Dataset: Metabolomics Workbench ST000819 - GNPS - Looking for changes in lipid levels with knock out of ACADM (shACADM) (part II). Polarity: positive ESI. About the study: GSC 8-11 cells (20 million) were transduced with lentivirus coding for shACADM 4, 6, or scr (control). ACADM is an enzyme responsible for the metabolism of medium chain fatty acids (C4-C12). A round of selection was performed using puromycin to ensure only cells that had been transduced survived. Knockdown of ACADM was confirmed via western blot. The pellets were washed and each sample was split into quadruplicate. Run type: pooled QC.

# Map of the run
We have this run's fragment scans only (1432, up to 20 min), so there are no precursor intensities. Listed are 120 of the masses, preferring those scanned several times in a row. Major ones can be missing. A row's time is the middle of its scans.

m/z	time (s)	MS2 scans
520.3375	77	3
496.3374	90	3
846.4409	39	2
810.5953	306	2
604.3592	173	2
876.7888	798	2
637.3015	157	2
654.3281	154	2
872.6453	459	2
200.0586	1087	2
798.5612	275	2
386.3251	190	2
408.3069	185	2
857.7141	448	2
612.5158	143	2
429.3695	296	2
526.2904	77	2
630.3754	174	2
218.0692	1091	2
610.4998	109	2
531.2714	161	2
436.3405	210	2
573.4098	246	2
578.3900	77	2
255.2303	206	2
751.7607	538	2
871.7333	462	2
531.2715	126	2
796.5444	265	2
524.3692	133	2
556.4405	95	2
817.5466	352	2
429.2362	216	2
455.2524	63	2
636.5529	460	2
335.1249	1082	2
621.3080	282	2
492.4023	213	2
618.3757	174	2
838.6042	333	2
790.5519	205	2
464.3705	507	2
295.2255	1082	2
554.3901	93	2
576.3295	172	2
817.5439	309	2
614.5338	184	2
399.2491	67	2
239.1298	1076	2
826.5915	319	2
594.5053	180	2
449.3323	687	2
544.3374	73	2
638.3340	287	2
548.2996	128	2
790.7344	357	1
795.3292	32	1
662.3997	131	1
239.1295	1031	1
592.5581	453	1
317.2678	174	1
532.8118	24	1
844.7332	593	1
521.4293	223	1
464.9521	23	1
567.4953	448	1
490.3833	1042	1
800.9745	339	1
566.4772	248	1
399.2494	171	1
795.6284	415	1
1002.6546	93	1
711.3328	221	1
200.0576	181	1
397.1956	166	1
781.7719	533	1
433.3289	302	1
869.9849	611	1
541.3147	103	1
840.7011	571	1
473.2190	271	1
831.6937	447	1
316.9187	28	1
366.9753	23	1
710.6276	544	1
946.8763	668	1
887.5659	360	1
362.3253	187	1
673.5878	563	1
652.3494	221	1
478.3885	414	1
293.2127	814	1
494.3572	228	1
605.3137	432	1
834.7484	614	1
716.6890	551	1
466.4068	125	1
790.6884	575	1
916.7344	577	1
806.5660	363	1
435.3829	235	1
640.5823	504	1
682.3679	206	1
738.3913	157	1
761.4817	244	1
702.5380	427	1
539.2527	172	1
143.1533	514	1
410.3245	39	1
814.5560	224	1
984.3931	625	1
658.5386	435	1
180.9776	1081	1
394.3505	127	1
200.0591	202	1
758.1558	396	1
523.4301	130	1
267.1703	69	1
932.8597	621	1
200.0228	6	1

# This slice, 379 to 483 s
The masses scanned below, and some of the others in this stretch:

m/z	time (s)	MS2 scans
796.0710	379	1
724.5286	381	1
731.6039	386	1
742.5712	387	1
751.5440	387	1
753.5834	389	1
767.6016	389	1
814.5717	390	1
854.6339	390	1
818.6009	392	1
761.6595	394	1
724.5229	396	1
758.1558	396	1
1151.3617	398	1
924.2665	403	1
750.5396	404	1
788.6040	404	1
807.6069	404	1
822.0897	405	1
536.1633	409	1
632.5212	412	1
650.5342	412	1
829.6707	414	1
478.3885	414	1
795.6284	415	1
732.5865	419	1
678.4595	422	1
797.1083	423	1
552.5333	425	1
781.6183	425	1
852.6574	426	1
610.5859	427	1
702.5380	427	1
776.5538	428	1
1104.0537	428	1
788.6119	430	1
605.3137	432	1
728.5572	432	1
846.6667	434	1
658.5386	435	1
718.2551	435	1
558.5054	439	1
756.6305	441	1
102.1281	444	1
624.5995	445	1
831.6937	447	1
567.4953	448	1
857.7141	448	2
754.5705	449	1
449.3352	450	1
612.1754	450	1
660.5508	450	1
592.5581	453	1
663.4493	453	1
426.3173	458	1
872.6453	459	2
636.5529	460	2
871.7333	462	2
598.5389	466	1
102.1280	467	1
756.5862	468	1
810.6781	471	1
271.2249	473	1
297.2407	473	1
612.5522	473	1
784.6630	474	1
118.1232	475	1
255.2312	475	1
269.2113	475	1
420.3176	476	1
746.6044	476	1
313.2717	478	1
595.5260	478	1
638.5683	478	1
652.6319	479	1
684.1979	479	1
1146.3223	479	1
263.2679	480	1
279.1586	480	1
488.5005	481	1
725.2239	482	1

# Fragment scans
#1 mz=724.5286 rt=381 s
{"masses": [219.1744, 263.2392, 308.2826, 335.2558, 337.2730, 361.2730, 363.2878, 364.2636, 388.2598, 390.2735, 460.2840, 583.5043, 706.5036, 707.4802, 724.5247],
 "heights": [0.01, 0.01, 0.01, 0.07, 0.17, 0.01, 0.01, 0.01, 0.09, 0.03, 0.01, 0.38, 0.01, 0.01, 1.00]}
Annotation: Tentatively the lipid PE O-36:5 (C41H74NO7P, [M+H]+). (p = 0.60).
Peak assignments: 724.5247: C41H75NO7P+ (precursor) | 583.5043: C39H67O3+ | 390.2735: C20H41NO4P+ | 388.2598: C20H39NO4P+ | 337.2730: C21H37O3+ | 335.2558: C21H35O3+

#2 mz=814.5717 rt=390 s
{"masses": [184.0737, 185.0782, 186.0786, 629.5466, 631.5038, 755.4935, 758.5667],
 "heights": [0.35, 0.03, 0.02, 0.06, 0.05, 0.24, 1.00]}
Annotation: Ion formula probably C46H82NNaO7P+. Another ion of the same compound would help confirm this.

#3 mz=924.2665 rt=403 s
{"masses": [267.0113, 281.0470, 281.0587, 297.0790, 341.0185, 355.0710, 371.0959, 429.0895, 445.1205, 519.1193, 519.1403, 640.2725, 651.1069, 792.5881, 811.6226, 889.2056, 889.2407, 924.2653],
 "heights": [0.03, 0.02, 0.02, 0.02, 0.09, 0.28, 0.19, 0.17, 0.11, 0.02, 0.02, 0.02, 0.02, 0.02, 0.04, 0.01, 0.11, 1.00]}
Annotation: Reads as siloxane background ion. (p = 0.95)

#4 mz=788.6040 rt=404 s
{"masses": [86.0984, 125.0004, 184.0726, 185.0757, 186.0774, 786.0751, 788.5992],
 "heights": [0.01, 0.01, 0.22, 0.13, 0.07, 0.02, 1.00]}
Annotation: The ion is C44H85NO8P+. (p = 0.97) Likely class: Glycerophospholipids. What was isolated is the M+2 isotope of that ion.

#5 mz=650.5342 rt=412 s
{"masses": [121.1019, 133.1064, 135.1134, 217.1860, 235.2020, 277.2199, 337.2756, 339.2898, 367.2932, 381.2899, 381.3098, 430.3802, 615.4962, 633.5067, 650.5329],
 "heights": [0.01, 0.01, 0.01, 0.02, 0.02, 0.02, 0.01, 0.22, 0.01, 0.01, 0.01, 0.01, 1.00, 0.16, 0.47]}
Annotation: Likely formula C39H68O6 ([M+NH4]+, ion C39H72NO6+). (p = 0.78).
Peak assignments: 650.5329: C39H72NO6+ (precursor) | 633.5067: C39H69O6+ | 615.4962: C39H67O5+ | 339.2898: C21H39O3+

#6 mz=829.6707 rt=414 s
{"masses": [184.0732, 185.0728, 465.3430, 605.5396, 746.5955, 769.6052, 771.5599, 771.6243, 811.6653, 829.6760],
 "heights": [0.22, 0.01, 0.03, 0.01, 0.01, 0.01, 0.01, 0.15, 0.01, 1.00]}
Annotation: Likely formula C47H93N2O7P ([M+H]+, ion C47H94N2O7P+). (p = 0.73).
Peak assignments: 829.6760: C47H94N2O7P+ (precursor) | 811.6653: C47H92N2O6P+ | 771.6243: C45H88O7P+ | 465.3430: C23H50N2O5P+ | 184.0732: C5H15NO4P+

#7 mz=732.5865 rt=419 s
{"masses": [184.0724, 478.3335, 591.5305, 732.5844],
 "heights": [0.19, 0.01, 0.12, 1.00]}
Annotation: Likely formula C41H82NO7P ([M+H]+, ion C41H83NO7P+). (p = 0.87).
Peak assignments: 732.5844: C41H83NO7P+ (precursor) | 184.0724: C5H15NO4P+

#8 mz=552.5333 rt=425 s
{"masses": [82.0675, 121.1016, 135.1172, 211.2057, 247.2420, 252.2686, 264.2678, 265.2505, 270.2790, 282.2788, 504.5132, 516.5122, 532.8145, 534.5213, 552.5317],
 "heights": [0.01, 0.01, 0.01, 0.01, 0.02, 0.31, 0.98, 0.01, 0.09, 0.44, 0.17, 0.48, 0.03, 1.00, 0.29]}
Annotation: The fragments point to ceramide: Cer 18:1;O2/17:0, C35H69NO3, [M+H]+.
Peak assignments: 552.5317: C35H70NO3+ (precursor) | 534.5213: C35H68NO2+ | 516.5122: C35H66NO+ | 504.5132: C34H66NO+ | 282.2788: C18H36NO+ | 270.2790: C17H36NO+ | 264.2678: C18H34N+ | 252.2686: C17H34N+

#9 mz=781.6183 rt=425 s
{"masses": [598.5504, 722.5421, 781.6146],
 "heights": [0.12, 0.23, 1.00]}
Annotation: Likely formula C43H87N2O6P ([M+Na]+, ion C43H87N2NaO6P+). (p = 0.90).
Peak assignments: 781.6146: C43H87N2NaO6P+ (precursor) | 722.5421: C40H78NNaO6P+

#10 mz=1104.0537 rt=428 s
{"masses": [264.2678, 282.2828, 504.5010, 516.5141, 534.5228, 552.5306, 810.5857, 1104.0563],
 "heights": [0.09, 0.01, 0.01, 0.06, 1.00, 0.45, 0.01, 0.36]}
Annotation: Elutes with scan 8, and together they fit one molecule, C35H69NO3, as [M+H]+ there and [2M+H]+ here. That would make the ion C70H139N2O6+.

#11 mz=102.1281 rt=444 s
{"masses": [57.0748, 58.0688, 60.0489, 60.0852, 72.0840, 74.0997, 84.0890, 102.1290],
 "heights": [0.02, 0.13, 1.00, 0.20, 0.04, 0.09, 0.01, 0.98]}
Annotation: Ion formula probably C6H16N+. Much of the strong signal is not assigned to this ion.

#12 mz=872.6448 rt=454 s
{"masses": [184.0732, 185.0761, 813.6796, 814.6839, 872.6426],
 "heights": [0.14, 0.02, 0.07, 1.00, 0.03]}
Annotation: Ion formula probably C50H92NNaO7P+. Much of the strong signal is not assigned to this ion.

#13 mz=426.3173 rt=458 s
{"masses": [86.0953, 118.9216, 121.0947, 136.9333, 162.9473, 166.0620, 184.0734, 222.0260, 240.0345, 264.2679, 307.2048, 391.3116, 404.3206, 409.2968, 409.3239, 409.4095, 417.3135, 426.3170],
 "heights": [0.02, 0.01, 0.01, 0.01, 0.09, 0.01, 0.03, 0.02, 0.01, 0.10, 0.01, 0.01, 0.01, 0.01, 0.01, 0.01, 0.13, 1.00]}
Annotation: Precursor loses C6H10O5 to 264.2679. By mass alone: 86.0953 C5H12N+. No confident formula. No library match.

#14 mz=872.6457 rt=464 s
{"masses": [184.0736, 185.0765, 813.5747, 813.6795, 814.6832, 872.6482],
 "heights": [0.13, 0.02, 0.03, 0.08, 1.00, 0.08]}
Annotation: Ion formula probably C50H92NNaO7P+. Much of the strong signal is not assigned to this ion.

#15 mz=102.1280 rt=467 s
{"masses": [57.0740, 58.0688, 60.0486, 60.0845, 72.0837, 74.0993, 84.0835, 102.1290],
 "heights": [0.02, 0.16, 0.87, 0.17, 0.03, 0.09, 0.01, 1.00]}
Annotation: Ion formula probably C6H16N+. Much of the strong signal is not assigned to this ion.

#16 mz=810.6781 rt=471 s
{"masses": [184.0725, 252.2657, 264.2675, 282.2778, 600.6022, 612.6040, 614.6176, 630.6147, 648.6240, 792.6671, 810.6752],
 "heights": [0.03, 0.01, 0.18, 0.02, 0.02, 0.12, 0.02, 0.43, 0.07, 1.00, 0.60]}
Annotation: Tentatively the lipid HexCer 42:2;O2 (C48H91NO8, [M+H]+). (p = 0.55).
Peak assignments: 810.6752: C48H92NO8+ (precursor) | 792.6671: C48H90NO7+ | 648.6240: C42H82NO3+ | 630.6147: C42H80NO2+ | 264.2675: C18H34N+

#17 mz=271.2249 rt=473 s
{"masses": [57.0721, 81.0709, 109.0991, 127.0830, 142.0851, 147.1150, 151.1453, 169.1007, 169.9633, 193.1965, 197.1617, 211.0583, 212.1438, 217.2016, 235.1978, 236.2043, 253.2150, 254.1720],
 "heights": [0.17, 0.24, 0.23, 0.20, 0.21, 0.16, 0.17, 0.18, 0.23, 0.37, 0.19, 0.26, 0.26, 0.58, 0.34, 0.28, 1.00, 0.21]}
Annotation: The ion is C16H31O3+.

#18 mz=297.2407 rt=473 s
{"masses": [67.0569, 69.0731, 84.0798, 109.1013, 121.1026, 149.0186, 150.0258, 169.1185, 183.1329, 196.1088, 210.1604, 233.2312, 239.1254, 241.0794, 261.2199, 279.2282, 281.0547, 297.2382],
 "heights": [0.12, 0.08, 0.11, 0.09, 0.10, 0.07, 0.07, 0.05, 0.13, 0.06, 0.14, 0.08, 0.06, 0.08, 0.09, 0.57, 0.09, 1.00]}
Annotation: Precursor loses 2 H2O to 261.2199. By mass alone: 109.1013 C8H13+, 84.0798 C5H10N+. No confident formula. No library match.

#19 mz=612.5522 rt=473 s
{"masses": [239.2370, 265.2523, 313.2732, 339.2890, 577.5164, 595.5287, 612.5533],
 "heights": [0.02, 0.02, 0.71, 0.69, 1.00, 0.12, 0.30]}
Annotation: The fragments point to diacylglycerol: DG 16:0_18:1, C37H70O5, [M+NH4]+.
Peak assignments: 612.5533: C37H74NO5+ (precursor) | 595.5287: C37H71O5+ | 577.5164: C37H69O4+ | 339.2890: C21H39O3+ | 313.2732: C19H37O3+

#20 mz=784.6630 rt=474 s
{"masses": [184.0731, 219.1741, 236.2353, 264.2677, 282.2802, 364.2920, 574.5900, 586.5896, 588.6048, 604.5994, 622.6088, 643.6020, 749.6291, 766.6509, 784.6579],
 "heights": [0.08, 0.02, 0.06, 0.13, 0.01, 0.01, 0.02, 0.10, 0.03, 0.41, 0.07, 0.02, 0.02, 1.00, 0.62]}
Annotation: Precursor loses C6H12O6 to 604.5994. No confident formula. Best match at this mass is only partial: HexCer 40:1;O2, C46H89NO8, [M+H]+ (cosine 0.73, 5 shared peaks).

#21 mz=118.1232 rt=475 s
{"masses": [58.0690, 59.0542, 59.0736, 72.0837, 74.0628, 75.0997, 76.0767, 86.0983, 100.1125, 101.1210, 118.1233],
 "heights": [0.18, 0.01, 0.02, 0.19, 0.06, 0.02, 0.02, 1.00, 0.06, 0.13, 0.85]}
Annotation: Precursor loses CH4O to 86.0983. By mass alone: 100.1125 C6H14N+. No confident formula. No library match.

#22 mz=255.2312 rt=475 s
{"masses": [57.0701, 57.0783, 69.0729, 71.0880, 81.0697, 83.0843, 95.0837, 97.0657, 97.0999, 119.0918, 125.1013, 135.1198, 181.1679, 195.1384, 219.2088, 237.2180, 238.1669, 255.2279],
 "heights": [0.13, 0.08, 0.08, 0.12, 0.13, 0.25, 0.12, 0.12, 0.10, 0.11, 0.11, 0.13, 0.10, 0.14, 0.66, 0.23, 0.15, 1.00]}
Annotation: By mass alone: 97.0999 C7H13+, 97.0657 C6H9O+, 83.0843 C6H11+, 81.0697 C6H9+, 57.0701 C4H9+. No confident formula. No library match.

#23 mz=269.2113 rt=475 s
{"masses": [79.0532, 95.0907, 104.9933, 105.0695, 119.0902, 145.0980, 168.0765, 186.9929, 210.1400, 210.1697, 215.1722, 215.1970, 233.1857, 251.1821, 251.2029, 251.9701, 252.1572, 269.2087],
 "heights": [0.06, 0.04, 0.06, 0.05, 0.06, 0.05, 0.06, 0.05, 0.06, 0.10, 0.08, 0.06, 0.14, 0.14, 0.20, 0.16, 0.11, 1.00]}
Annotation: Precursor loses H2O to 251.2029, C3H9N to 210.1400. No confident formula. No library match.

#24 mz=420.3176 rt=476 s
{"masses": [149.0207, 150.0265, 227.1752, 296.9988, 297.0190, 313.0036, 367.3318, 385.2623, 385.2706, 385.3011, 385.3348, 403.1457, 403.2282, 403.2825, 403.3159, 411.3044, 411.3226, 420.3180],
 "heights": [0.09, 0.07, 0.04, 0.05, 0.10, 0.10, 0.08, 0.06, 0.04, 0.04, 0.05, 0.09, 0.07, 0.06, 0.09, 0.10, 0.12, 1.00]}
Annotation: No confident formula. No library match.

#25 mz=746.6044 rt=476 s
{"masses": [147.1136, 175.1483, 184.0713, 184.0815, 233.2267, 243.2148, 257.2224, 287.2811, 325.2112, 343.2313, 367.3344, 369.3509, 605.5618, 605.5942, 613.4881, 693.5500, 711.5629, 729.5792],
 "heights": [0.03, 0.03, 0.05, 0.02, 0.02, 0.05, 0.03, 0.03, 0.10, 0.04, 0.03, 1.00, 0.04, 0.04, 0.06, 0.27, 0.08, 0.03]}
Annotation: Likely the lipid CE 22:6;O2 (C49H76O4, [M+NH4]+). (p = 0.81).
Peak assignments: 605.5618: C43H73O+ | 369.3509: C27H45+

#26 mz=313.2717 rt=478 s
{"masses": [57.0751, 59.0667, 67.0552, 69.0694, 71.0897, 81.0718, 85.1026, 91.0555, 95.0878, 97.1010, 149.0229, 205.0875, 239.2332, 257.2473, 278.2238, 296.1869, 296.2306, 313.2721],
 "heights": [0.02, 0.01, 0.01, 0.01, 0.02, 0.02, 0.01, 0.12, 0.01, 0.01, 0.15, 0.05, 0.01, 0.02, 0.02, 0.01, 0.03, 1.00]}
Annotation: By mass alone: 69.0694 C5H9+, 67.0552 C5H7+. No confident formula. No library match.

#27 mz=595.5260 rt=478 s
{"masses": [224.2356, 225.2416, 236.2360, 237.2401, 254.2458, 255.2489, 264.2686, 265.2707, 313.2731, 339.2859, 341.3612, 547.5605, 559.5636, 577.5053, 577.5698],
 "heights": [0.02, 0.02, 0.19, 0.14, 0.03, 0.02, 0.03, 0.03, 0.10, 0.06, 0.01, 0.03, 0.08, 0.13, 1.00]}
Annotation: Comes out with scan 19, and together they fit one molecule, C37H70O5, as [M+NH4]+ there and [M+H]+ here. The ion is then C37H71O5+.

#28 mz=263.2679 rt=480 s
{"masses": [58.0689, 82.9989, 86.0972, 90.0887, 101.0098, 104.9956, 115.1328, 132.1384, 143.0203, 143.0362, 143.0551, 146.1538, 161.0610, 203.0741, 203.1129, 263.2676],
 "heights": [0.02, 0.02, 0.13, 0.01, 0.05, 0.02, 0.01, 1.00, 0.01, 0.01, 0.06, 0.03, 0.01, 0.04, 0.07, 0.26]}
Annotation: Ion formula probably C14H35N2O2+. Another ion of the same compound would help confirm this. (p = 0.89).
Peak assignments: 263.2676: C14H35N2O2+ (precursor) | 132.1384: C7H18NO+ | 86.0972: C5H12N+

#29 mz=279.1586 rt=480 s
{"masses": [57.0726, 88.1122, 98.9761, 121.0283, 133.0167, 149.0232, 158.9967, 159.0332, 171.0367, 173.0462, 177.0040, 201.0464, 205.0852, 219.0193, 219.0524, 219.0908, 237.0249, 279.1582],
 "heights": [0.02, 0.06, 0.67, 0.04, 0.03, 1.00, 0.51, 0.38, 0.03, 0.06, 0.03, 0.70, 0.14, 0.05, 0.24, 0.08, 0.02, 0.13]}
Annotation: Reads as calcium adduct ion (CaC10H27N2O4+). (p = 0.73)

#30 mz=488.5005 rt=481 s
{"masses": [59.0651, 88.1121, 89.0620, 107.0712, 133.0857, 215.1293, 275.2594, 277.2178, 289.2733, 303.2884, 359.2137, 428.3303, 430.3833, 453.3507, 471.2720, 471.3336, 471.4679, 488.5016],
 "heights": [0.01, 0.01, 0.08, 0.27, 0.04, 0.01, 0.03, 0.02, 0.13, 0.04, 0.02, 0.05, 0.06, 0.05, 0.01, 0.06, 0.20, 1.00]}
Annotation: Ion formula probably C30H66NO3+. (p = 0.63).
Ranked candidates for C30H62O3 [M+NH4]+: 1-[2-(2-tridecoxyethoxy)ethoxy]tridecane, CCCCCCCCCCCCCOCCOCCOCCCCCCCCCCCCC 18% | CCCCCCCCCCCCCCCCCCCCCCCCCCOCCOCCO (in silico) 9% | 1-[2-(2-dodecoxyethoxy)ethoxy]tetradecane, CCCCCCCCCCCCCCOCCOCCOCCCCCCCCCCCC 3% | not listed 70%
Peak assignments: 488.5016: C30H66NO3+ (precursor) | 303.2884: C18H39O3+ | 289.2733: C17H37O3+ | 275.2594: C16H35O3+ | 107.0712: C4H11O3+

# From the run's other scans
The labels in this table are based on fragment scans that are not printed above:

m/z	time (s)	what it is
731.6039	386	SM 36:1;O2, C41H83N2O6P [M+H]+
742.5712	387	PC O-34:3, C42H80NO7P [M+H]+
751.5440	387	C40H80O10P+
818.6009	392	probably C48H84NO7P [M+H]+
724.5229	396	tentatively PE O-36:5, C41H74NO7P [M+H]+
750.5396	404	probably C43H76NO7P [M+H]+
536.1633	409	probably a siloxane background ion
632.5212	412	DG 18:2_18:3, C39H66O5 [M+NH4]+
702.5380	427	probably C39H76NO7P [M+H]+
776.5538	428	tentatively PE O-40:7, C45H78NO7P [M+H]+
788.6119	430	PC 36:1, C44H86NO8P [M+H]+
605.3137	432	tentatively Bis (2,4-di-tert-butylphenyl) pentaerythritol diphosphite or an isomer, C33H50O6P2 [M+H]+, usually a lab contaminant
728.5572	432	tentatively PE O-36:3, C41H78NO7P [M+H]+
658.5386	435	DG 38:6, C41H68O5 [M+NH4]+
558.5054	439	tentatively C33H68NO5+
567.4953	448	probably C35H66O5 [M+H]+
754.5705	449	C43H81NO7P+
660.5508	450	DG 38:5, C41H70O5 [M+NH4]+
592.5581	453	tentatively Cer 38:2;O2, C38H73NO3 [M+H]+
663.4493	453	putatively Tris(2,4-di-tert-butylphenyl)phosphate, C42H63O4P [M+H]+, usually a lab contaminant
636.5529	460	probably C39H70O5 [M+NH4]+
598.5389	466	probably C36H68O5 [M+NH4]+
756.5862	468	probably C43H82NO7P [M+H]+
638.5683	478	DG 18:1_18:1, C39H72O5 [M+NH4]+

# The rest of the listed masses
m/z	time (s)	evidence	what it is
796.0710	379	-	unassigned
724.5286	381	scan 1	tentatively PE O-36:5, C41H74NO7P [M+H]+
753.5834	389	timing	probably [M+Na]+ of the molecule that gives 731.6039 (SM 36:1;O2)
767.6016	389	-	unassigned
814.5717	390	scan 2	tentatively C46H82NNaO7P+
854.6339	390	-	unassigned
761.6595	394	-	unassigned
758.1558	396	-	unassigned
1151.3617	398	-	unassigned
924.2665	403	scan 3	probably a siloxane background ion
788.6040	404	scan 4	perhaps an isotope peak of C44H85NO8P+
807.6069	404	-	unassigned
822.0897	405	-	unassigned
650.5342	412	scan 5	probably C39H68O6 [M+NH4]+
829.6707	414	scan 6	probably C47H93N2O7P [M+H]+
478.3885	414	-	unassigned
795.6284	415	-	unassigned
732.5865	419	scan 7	probably C41H82NO7P [M+H]+
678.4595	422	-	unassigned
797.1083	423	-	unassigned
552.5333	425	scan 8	Cer 18:1;O2/17:0, C35H69NO3 [M+H]+
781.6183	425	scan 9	probably C43H87N2O6P [M+Na]+
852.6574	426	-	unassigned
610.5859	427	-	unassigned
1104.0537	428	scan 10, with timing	probably [2M+H]+ of the molecule that gives 552.5333 (Cer 18:1;O2/17:0)
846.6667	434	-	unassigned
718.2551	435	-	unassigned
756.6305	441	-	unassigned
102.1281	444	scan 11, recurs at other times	tentatively C6H16N+ (the spectrum may be mixed) (perhaps background, or a peak's tail)
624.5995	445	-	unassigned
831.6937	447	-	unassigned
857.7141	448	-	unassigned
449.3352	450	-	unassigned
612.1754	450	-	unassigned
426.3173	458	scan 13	unassigned
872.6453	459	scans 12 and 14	tentatively C50H92NNaO7P+ (the spectrum may be mixed)
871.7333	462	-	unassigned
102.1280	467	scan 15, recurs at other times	tentatively C6H16N+ (the spectrum may be mixed) (perhaps background, or a peak's tail)
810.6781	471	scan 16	tentatively HexCer 42:2;O2, C48H91NO8 [M+H]+
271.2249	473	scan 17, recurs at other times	probably C16H31O3+ (perhaps background, or a peak's tail)
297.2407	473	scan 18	unassigned
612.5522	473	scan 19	DG 16:0_18:1, C37H70O5 [M+NH4]+
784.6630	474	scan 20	unassigned
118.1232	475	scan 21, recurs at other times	unassigned (perhaps background, or a peak's tail)
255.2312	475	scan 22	unassigned
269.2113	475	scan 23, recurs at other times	unassigned (perhaps background, or a peak's tail)
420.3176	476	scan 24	unassigned
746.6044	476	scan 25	likely CE 22:6;O2, C49H76O4 [M+NH4]+
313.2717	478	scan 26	unassigned
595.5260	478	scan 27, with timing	probably [M+H]+ of the molecule that gives 612.5522 (DG 16:0_18:1)
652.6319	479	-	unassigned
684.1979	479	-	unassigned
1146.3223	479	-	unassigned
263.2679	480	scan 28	tentatively C14H35N2O2+
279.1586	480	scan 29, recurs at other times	probably a calcium adduct ion (perhaps background, or a peak's tail)
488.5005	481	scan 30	tentatively C30H66NO3+
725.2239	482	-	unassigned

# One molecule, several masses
- At 386 s, 2 masses probably come from one molecule, SM 36:1;O2 (C41H83N2O6P): 731.6039 [M+H]+ and 753.5834 [M+Na]+.
- At 425 s, 2 masses probably come from one molecule, Cer 18:1;O2/17:0 (C35H69NO3): 552.5333 [M+H]+ and 1104.0537 [2M+H]+.
- At 473 s, 2 masses probably come from one molecule, DG 16:0_18:1 (C37H70O5): 612.5522 [M+NH4]+ and 595.5260 [M+H]+.